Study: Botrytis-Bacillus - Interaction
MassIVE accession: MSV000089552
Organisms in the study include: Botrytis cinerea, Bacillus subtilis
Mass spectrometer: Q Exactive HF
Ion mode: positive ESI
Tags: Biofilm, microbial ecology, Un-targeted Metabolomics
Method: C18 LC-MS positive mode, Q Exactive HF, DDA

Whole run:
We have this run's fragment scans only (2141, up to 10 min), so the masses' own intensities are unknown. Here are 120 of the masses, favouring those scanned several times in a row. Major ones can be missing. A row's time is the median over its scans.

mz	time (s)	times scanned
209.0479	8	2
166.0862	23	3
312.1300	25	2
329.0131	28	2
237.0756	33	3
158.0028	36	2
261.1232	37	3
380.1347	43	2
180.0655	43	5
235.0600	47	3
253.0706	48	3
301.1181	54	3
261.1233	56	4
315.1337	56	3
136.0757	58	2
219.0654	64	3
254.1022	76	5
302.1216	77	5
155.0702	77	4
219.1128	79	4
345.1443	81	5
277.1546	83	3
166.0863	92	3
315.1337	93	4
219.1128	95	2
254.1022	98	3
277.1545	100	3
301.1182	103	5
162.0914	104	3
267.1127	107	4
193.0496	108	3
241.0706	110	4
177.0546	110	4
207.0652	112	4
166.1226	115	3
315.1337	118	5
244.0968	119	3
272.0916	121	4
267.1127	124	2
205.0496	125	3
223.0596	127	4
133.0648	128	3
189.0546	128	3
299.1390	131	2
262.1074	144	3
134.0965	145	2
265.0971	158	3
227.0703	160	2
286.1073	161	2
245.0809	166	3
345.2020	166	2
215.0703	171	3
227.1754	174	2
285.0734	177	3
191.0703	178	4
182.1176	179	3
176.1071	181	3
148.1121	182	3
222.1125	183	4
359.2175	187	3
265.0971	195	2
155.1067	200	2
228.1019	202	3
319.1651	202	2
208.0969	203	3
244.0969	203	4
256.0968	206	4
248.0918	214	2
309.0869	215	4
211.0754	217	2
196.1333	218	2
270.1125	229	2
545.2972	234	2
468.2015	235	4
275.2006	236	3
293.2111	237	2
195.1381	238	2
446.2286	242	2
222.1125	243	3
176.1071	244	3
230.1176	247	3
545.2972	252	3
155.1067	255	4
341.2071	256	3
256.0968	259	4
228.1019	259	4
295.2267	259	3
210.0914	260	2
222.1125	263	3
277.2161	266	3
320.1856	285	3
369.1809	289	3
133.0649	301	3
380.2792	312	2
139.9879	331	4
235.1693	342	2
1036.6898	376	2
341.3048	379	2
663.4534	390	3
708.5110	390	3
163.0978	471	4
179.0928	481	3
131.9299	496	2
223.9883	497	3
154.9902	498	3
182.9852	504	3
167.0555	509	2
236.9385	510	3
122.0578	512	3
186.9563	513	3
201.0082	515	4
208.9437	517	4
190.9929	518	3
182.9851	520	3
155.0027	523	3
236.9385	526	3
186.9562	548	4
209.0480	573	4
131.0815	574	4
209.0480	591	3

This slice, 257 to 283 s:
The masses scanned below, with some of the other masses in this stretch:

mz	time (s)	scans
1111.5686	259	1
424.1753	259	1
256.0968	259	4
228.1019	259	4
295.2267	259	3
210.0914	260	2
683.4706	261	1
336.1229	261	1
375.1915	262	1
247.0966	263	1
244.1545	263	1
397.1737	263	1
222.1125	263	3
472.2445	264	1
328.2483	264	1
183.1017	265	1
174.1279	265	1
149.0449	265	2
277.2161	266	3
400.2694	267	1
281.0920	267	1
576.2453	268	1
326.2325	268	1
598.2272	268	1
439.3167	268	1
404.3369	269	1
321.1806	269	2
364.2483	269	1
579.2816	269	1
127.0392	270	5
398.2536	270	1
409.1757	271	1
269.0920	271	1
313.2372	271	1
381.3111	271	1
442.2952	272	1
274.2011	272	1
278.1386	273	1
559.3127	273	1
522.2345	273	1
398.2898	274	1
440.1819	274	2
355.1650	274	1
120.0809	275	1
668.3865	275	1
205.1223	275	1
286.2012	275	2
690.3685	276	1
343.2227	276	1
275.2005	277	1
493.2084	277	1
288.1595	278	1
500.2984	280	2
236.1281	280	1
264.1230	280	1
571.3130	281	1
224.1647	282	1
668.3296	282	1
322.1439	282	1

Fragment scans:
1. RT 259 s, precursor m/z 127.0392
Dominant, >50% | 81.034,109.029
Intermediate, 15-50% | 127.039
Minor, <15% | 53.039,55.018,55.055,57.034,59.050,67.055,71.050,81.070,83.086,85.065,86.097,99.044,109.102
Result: Ion formula C6H7O3+; adduct and structure open.
Peaks:
  m/z 127.039 precursor
  m/z 109.029 C6H5O2+ (H2O lost)
  m/z 81.034 C5H5O+ (CH2O2 lost)
  m/z 71.050 C4H7O+ (C2O2 lost)
  m/z 53.039 C4H5+ (C2H2O3 lost)

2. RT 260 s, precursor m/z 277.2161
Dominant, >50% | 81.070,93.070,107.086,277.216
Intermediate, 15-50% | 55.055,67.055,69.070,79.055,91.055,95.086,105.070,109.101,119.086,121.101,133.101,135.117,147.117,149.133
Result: Ion formula C18H29O2+; adduct and structure open.
Peaks:
  m/z 277.216 precursor
  m/z 149.133 C11H17+ (C7H12O2 lost)
  m/z 147.117 C11H15+ (C7H14O2 lost)
  m/z 135.117 C10H15+ (C8H14O2 lost)
  m/z 133.101 C10H13+ (C8H16O2 lost)
  m/z 121.101 C9H13+ (C9H16O2 lost)
  m/z 119.086 C9H11+ (C9H18O2 lost)
  m/z 109.101 C8H13+ (C10H16O2 lost)
  m/z 107.086 C8H11+ (C10H18O2 lost)
  m/z 105.070 C8H9+ (C10H20O2 lost)
  m/z 95.086 C7H11+ (C11H18O2 lost)
  m/z 93.070 C7H9+ (C11H20O2 lost)
  m/z 91.055 C7H7+ (C11H22O2 lost)
  m/z 81.070 C6H9+ (C12H20O2 lost)
  m/z 79.055 C6H7+ (C12H22O2 lost)
  m/z 69.070 C5H9+
  m/z 67.055 C5H7+
  m/z 55.055 C4H7+

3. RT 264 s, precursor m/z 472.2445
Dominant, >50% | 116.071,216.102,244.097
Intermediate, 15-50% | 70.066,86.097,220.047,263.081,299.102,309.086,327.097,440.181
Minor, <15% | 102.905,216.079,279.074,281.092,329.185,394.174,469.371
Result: Tentative composition C25H34N3O6+.
Peaks:
  m/z 329.185 C16H27NO6+•
  m/z 327.097 C17H15N2O5+ (C8H19NO lost)
  m/z 299.102 C16H15N2O4+ (C9H19NO2 lost)
  m/z 281.092 C16H13N2O3+ (C9H21NO3 lost)
  m/z 244.097 C14H14NO3+
  m/z 216.102 C13H14NO2+
  m/z 116.071 C5H10NO2+
  m/z 86.097 C5H12N+
  m/z 70.066 C4H8N+

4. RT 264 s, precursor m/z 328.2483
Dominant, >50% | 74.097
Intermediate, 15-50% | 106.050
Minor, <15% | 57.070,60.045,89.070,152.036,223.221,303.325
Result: A weak lead: FA 15:1 amide of serine, C18H33NO4, [M+H]+.
Peaks:
  m/z 106.050 C3H8NO3+
  m/z 74.097 C4H12N+
  m/z 60.045 C2H6NO+
  m/z 57.070 C4H9+

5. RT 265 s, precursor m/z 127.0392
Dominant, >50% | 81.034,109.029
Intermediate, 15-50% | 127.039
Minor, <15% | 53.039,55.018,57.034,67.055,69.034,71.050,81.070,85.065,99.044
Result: Ion formula C6H7O3+; adduct and structure open.
Peaks:
  m/z 127.039 precursor
  m/z 109.029 C6H5O2+ (H2O lost)
  m/z 81.034 C5H5O+ (CH2O2 lost)
  m/z 53.039 C4H5+ (C2H2O3 lost)

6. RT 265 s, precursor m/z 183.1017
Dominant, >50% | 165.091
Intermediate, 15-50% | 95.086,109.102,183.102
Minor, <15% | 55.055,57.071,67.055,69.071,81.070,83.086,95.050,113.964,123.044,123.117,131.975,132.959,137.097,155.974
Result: Ion C10H15O3+, likely [M+H]+ of C10H14O3; structure open.
Peaks:
  m/z 183.102 precursor
  m/z 165.091 C10H13O2+ (H2O lost)
  m/z 137.097 C9H13O+ (CH2O2 lost)
  m/z 109.102 C8H13+ (C2H2O3 lost)
  m/z 95.086 C7H11+ (C3H4O3 lost)
  m/z 83.086 C6H11+ (C4H4O3 lost)
  m/z 81.070 C6H9+ (C4H6O3 lost)
  m/z 69.071 C5H9+ (C5H6O3 lost)
  m/z 67.055 C5H7+ (C5H8O3 lost)
  m/z 55.055 C4H7+ (C6H8O3 lost)

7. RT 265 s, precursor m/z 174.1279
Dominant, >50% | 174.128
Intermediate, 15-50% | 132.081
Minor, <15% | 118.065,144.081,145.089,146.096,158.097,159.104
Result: [M+H]+ of C12H15N, probably 2,2,4-Trimethyl-1,2-dihydroquinoline, CC1=CC(C)(C)Nc2ccccc21. Class: Quinolines and derivatives.
Possible structures for C12H15N [M+H]+ (probability):
  2,2,4-Trimethyl-1,2-dihydroquinoline, CC1=CC(C)(C)Nc2ccccc21 0.87
  something else 0.13
Peaks:
  m/z 174.128 precursor
  m/z 159.104 C11H13N+•
  m/z 158.097 C11H12N+ (CH4 lost)
  m/z 146.096 C10H12N+ (C2H4 lost)
  m/z 145.089 C10H11N+•
  m/z 144.081 C10H10N+ (C2H6 lost)
  m/z 132.081 C9H10N+ (C3H6 lost)
  m/z 118.065 C8H8N+ (C4H8 lost)

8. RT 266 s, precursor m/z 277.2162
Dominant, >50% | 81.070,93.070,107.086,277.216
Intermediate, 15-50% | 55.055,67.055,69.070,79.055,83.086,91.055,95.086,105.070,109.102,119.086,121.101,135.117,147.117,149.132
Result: Ion formula C18H29O2+; adduct and structure open.
Peaks:
  m/z 277.216 precursor
  m/z 149.132 C11H17+ (C7H12O2 lost)
  m/z 147.117 C11H15+ (C7H14O2 lost)
  m/z 135.117 C10H15+ (C8H14O2 lost)
  m/z 121.101 C9H13+ (C9H16O2 lost)
  m/z 119.086 C9H11+ (C9H18O2 lost)
  m/z 109.102 C8H13+ (C10H16O2 lost)
  m/z 107.086 C8H11+ (C10H18O2 lost)
  m/z 105.070 C8H9+ (C10H20O2 lost)
  m/z 95.086 C7H11+ (C11H18O2 lost)
  m/z 93.070 C7H9+ (C11H20O2 lost)
  m/z 91.055 C7H7+ (C11H22O2 lost)
  m/z 83.086 C6H11+ (C12H18O2 lost)
  m/z 81.070 C6H9+ (C12H20O2 lost)
  m/z 79.055 C6H7+ (C12H22O2 lost)
  m/z 69.070 C5H9+
  m/z 67.055 C5H7+
  m/z 55.055 C4H7+

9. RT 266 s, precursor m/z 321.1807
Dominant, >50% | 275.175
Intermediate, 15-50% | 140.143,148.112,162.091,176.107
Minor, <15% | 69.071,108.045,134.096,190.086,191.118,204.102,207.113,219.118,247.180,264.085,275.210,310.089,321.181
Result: Ion formula C17H25N2O4+; adduct and structure open. Class: Carboxylic acids and derivatives.
Peaks:
  m/z 321.181 precursor
  m/z 275.175 C16H23N2O2+ (CH2O2 lost)
  m/z 247.180 C15H23N2O+ (C2H2O3 lost)
  m/z 207.113 C11H15N2O2+ (C6H10O2 lost)
  m/z 191.118 C11H15N2O+ (C6H10O3 lost)
  m/z 176.107 C11H14NO+ (C6H11NO3 lost)
  m/z 162.091 C10H12NO+ (C7H13NO3 lost)
  m/z 148.112 C10H14N+ (C7H11NO4 lost)
  m/z 140.143 C9H18N+ (C8H7NO4 lost)
  m/z 134.096 C9H12N+ (C8H13NO4 lost)
  m/z 69.071 C5H9+

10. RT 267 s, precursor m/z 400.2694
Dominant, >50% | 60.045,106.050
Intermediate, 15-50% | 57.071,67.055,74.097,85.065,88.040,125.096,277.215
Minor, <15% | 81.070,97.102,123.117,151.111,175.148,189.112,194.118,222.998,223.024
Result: Ion C21H38NO6+, likely [M+H]+ of C21H37NO6; structure open.
Peaks:
  m/z 194.118 C11H16NO2+
  m/z 189.112 C9H17O4+
  m/z 175.148 C13H19+
  m/z 151.111 C10H15O+
  m/z 125.096 C8H13O+
  m/z 123.117 C9H15+
  m/z 106.050 C3H8NO3+
  m/z 97.102 C7H13+
  m/z 88.040 C3H6NO2+
  m/z 85.065 C5H9O+
  m/z 81.070 C6H9+
  m/z 74.097 C4H12N+
  m/z 67.055 C5H7+
  m/z 60.045 C2H6NO+
  m/z 57.071 C4H9+

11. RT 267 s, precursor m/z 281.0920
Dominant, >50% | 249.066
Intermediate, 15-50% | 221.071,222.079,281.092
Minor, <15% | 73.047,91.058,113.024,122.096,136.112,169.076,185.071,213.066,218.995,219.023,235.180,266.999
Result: Ion formula C16H13N2O3+; adduct and structure open. Class: Harmala alkaloids.
Peaks:
  m/z 281.092 precursor
  m/z 249.066 C15H9N2O2+ (CH4O lost)
  m/z 222.079 C14H10N2O+•
  m/z 221.071 C14H9N2O+ (C2H4O2 lost)
  m/z 185.071 C11H9N2O+ (C5H4O2 lost)

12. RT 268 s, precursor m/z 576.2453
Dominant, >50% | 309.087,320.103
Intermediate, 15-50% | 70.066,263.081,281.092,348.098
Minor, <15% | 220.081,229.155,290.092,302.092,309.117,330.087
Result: Ion C30H34N5O7+, likely [M+H]+ of C30H33N5O7; structure open. Class: Carboxylic acids and derivatives.
Peaks:
  m/z 348.098 C19H14N3O4+
  m/z 302.092 C18H12N3O2+
  m/z 281.092 C16H13N2O3+
  m/z 263.081 C16H11N2O2+
  m/z 229.155 C11H21N2O3+
  m/z 70.066 C4H8N+

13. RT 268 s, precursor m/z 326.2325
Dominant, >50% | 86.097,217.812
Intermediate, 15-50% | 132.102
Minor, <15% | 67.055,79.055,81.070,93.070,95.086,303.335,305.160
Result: Ion C18H32NO4+, likely [M+H]+ of C18H31NO4; structure open.
Peaks:
  m/z 132.102 C6H14NO2+ (C12H18O2 lost)
  m/z 95.086 C7H11+
  m/z 93.070 C7H9+
  m/z 86.097 C5H12N+
  m/z 81.070 C6H9+
  m/z 79.055 C6H7+
  m/z 67.055 C5H7+

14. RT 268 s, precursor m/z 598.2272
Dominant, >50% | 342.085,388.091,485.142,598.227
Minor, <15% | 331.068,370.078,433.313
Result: Appears at about the same time as scan 12, and the two masses fit one molecule, C30H33N5O7, as [M+H]+ there and [M+Na]+ here. That would make the ion C30H33N5NaO7+.
Peaks:
  m/z 598.227 precursor
  m/z 388.091 C19H15N3NaO5+
  m/z 342.085 C18H13N3NaO3+
  m/z 331.068 C14H11N4O6+

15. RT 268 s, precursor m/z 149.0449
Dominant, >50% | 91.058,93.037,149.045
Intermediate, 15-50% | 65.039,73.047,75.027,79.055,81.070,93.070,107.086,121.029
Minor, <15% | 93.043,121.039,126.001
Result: Low-mass fragments fit 79.055 C6H7+.

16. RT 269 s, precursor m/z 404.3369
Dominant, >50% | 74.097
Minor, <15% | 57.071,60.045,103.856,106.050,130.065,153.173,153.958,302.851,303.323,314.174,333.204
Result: Tentative composition C22H46NO5+.
Peaks:
  m/z 106.050 C3H8NO3+
  m/z 74.097 C4H12N+
  m/z 57.071 C4H9+

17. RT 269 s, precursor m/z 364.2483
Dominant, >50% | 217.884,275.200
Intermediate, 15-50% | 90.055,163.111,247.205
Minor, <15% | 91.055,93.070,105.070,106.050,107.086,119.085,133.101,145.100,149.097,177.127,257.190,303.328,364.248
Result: Ion formula C21H34NO4+; adduct and structure open. Class: Carboxylic acids and derivatives.
Possible structures for C21H33NO4 [M+H]+ (probability):
  CCC=CCC1C(=O)C=CC1CCCCCCCC(=O)NC(C)C(=O)O 0.11
  something else 0.89
Peaks:
  m/z 364.248 precursor
  m/z 275.200 C18H27O2+ (C3H7NO2 lost)
  m/z 257.190 C18H25O+ (C3H9NO3 lost)
  m/z 177.127 C12H17O+ (C9H17NO3 lost)
  m/z 163.111 C11H15O+
  m/z 149.097 C10H13O+
  m/z 133.101 C10H13+
  m/z 119.085 C9H11+
  m/z 107.086 C8H11+
  m/z 106.050 C3H8NO3+
  m/z 105.070 C8H9+
  m/z 93.070 C7H9+
  m/z 91.055 C7H7+
  m/z 90.055 C3H8NO2+

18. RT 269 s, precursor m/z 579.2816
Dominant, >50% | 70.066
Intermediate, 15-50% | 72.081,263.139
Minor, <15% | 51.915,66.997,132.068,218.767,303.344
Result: Low-mass fragments fit 72.081 C4H10N+, 70.066 C4H8N+. Candidate ion formulas, none certain: C31H39N4O7+ 0.11.

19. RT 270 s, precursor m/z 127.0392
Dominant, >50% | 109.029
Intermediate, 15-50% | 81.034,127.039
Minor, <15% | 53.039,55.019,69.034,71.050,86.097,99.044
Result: Ion formula C6H7O3+; adduct and structure open.
Peaks:
  m/z 127.039 precursor
  m/z 109.029 C6H5O2+ (H2O lost)
  m/z 81.034 C5H5O+ (CH2O2 lost)
  m/z 53.039 C4H5+ (C2H2O3 lost)

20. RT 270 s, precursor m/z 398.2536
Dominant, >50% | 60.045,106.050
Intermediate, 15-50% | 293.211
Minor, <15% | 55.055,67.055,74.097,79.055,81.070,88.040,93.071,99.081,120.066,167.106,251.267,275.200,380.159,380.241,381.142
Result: Ion C21H36NO6+, likely [M+H]+ of C21H35NO6; structure open. Class: Carboxylic acids and derivatives.
Peaks:
  m/z 167.106 C10H15O2+
  m/z 120.066 C4H10NO3+
  m/z 106.050 C3H8NO3+
  m/z 99.081 C6H11O+
  m/z 93.071 C7H9+
  m/z 88.040 C3H6NO2+
  m/z 81.070 C6H9+
  m/z 79.055 C6H7+
  m/z 74.097 C4H12N+
  m/z 67.055 C5H7+
  m/z 60.045 C2H6NO+
  m/z 55.055 C4H7+

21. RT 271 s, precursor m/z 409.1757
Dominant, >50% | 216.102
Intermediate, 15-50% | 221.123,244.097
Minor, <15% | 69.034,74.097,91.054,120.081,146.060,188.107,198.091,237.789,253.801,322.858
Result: Ion C23H25N2O5+, likely [M+H]+ of C23H24N2O5; structure open. Class: Carboxylic acids and derivatives.
Peaks:
  m/z 244.097 C14H14NO3+ (C9H11NO2 lost)
  m/z 216.102 C13H14NO2+ (C10H11NO3 lost)
  m/z 188.107 C12H14NO+
  m/z 146.060 C9H8NO+
  m/z 120.081 C8H10N+
  m/z 91.054 C7H7+

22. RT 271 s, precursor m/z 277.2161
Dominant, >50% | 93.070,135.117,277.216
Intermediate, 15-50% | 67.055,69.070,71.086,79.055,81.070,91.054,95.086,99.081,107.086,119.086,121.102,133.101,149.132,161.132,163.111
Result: Ion formula C18H29O2+; adduct and structure open.
Peaks:
  m/z 277.216 precursor
  m/z 163.111 C11H15O+ (C7H14O lost)
  m/z 161.132 C12H17+ (C6H12O2 lost)
  m/z 149.132 C11H17+ (C7H12O2 lost)
  m/z 135.117 C10H15+ (C8H14O2 lost)
  m/z 133.101 C10H13+ (C8H16O2 lost)
  m/z 121.102 C9H13+ (C9H16O2 lost)
  m/z 119.086 C9H11+ (C9H18O2 lost)
  m/z 107.086 C8H11+ (C10H18O2 lost)
  m/z 99.081 C6H11O+ (C12H18O lost)
  m/z 95.086 C7H11+ (C11H18O2 lost)
  m/z 93.070 C7H9+ (C11H20O2 lost)
  m/z 91.054 C7H7+ (C11H22O2 lost)
  m/z 81.070 C6H9+ (C12H20O2 lost)
  m/z 79.055 C6H7+ (C12H22O2 lost)
  m/z 71.086 C5H11+
  m/z 69.070 C5H9+
  m/z 67.055 C5H7+

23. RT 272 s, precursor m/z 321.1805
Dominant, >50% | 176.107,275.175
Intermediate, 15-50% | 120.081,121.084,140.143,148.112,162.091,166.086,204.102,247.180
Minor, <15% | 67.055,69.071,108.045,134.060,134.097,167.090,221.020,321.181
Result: Tentative composition C17H25N2O4+.
Peaks:
  m/z 321.181 precursor
  m/z 275.175 C16H23N2O2+ (CH2O2 lost)
  m/z 247.180 C15H23N2O+ (C2H2O3 lost)
  m/z 204.102 C12H14NO2+ (C5H11NO2 lost)
  m/z 176.107 C11H14NO+ (C6H11NO3 lost)
  m/z 166.086 C9H12NO2+ (C8H13NO2 lost)
  m/z 162.091 C10H12NO+ (C7H13NO3 lost)
  m/z 148.112 C10H14N+ (C7H11NO4 lost)
  m/z 140.143 C9H18N+ (C8H7NO4 lost)
  m/z 134.097 C9H12N+ (C8H13NO4 lost)
  m/z 134.060 C8H8NO+ (C9H17NO3 lost)
  m/z 120.081 C8H10N+
  m/z 108.045 C6H6NO+
  m/z 69.071 C5H9+
  m/z 67.055 C5H7+

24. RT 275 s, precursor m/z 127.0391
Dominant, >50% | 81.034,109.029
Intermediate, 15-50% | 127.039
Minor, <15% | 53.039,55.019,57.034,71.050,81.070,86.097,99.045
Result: Ion formula C6H7O3+; adduct and structure open.
Peaks:
  m/z 127.039 precursor
  m/z 109.029 C6H5O2+ (H2O lost)
  m/z 81.034 C5H5O+ (CH2O2 lost)
  m/z 53.039 C4H5+ (C2H2O3 lost)

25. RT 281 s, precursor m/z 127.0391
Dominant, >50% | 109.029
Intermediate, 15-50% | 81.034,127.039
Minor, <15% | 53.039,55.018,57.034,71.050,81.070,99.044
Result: Ion formula C6H7O3+; adduct and structure open.
Peaks:
  m/z 127.039 precursor
  m/z 109.029 C6H5O2+ (H2O lost)
  m/z 81.034 C5H5O+ (CH2O2 lost)
  m/z 53.039 C4H5+ (C2H2O3 lost)

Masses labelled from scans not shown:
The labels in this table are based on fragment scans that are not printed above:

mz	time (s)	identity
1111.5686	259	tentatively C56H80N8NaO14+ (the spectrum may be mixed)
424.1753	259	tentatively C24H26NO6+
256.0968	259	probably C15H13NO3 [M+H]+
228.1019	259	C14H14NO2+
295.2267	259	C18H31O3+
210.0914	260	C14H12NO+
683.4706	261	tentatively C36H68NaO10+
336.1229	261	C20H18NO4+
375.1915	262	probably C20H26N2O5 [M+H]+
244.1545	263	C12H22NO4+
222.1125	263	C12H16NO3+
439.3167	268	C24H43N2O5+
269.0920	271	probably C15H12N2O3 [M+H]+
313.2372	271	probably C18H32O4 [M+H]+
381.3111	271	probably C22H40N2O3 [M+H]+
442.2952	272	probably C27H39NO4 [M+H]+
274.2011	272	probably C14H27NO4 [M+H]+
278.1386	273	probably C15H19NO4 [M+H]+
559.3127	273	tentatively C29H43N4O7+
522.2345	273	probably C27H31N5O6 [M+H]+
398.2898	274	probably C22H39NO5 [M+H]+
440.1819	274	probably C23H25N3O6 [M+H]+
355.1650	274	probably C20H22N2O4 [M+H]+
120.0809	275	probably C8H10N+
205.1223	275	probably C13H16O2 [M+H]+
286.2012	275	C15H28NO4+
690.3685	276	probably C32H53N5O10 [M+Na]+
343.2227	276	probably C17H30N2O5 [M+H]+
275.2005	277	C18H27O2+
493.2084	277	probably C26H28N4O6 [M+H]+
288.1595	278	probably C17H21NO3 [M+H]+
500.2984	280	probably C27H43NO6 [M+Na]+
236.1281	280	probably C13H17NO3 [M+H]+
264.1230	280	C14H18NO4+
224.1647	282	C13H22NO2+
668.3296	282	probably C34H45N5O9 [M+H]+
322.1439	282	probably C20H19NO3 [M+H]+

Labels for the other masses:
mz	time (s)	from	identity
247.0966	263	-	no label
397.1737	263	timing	probably [M+Na]+ of the molecule that gives 375.1915 (C20H26N2O5)
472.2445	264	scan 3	tentatively C25H34N3O6+
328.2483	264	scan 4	tentatively FA 15:1 amide of serine, C18H33NO4 [M+H]+
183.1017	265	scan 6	probably C10H14O3 [M+H]+
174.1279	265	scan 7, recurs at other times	likely 2,2,4-Trimethyl-1,2-dihydroquinoline, C12H15N [M+H]+, usually a lab contaminant (perhaps background, or a peak's tail)
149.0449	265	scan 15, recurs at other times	no label (perhaps background, or a peak's tail)
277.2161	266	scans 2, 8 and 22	C18H29O2+
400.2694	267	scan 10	probably C21H37NO6 [M+H]+
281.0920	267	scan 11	C16H13N2O3+
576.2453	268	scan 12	probably C30H33N5O7 [M+H]+
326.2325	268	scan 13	probably C18H31NO4 [M+H]+
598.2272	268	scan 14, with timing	probably [M+Na]+ of the molecule that gives 576.2453 (C30H33N5O7)
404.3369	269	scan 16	tentatively C22H46NO5+
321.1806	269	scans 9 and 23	C17H25N2O4+
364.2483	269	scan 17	C21H34NO4+
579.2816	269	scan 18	no label
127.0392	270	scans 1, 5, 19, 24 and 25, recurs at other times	C6H7O3+ (perhaps background, or a peak's tail)
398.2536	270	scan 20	probably C21H35NO6 [M+H]+
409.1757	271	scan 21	probably C23H24N2O5 [M+H]+
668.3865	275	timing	probably [M+H]+ of the molecule that gives 690.3685 (C32H53N5O10)
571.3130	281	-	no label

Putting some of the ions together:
- At 262 s, 2 masses probably come from one molecule, C20H26N2O5: 375.1915 [M+H]+ and 397.1737 [M+Na]+.
- At 268 s, 2 masses probably come from one molecule, C30H33N5O7: 576.2453 [M+H]+ and 598.2272 [M+Na]+.
- At 276 s, 2 masses probably come from one molecule, C32H53N5O10: 690.3685 [M+Na]+ and 668.3865 [M+H]+.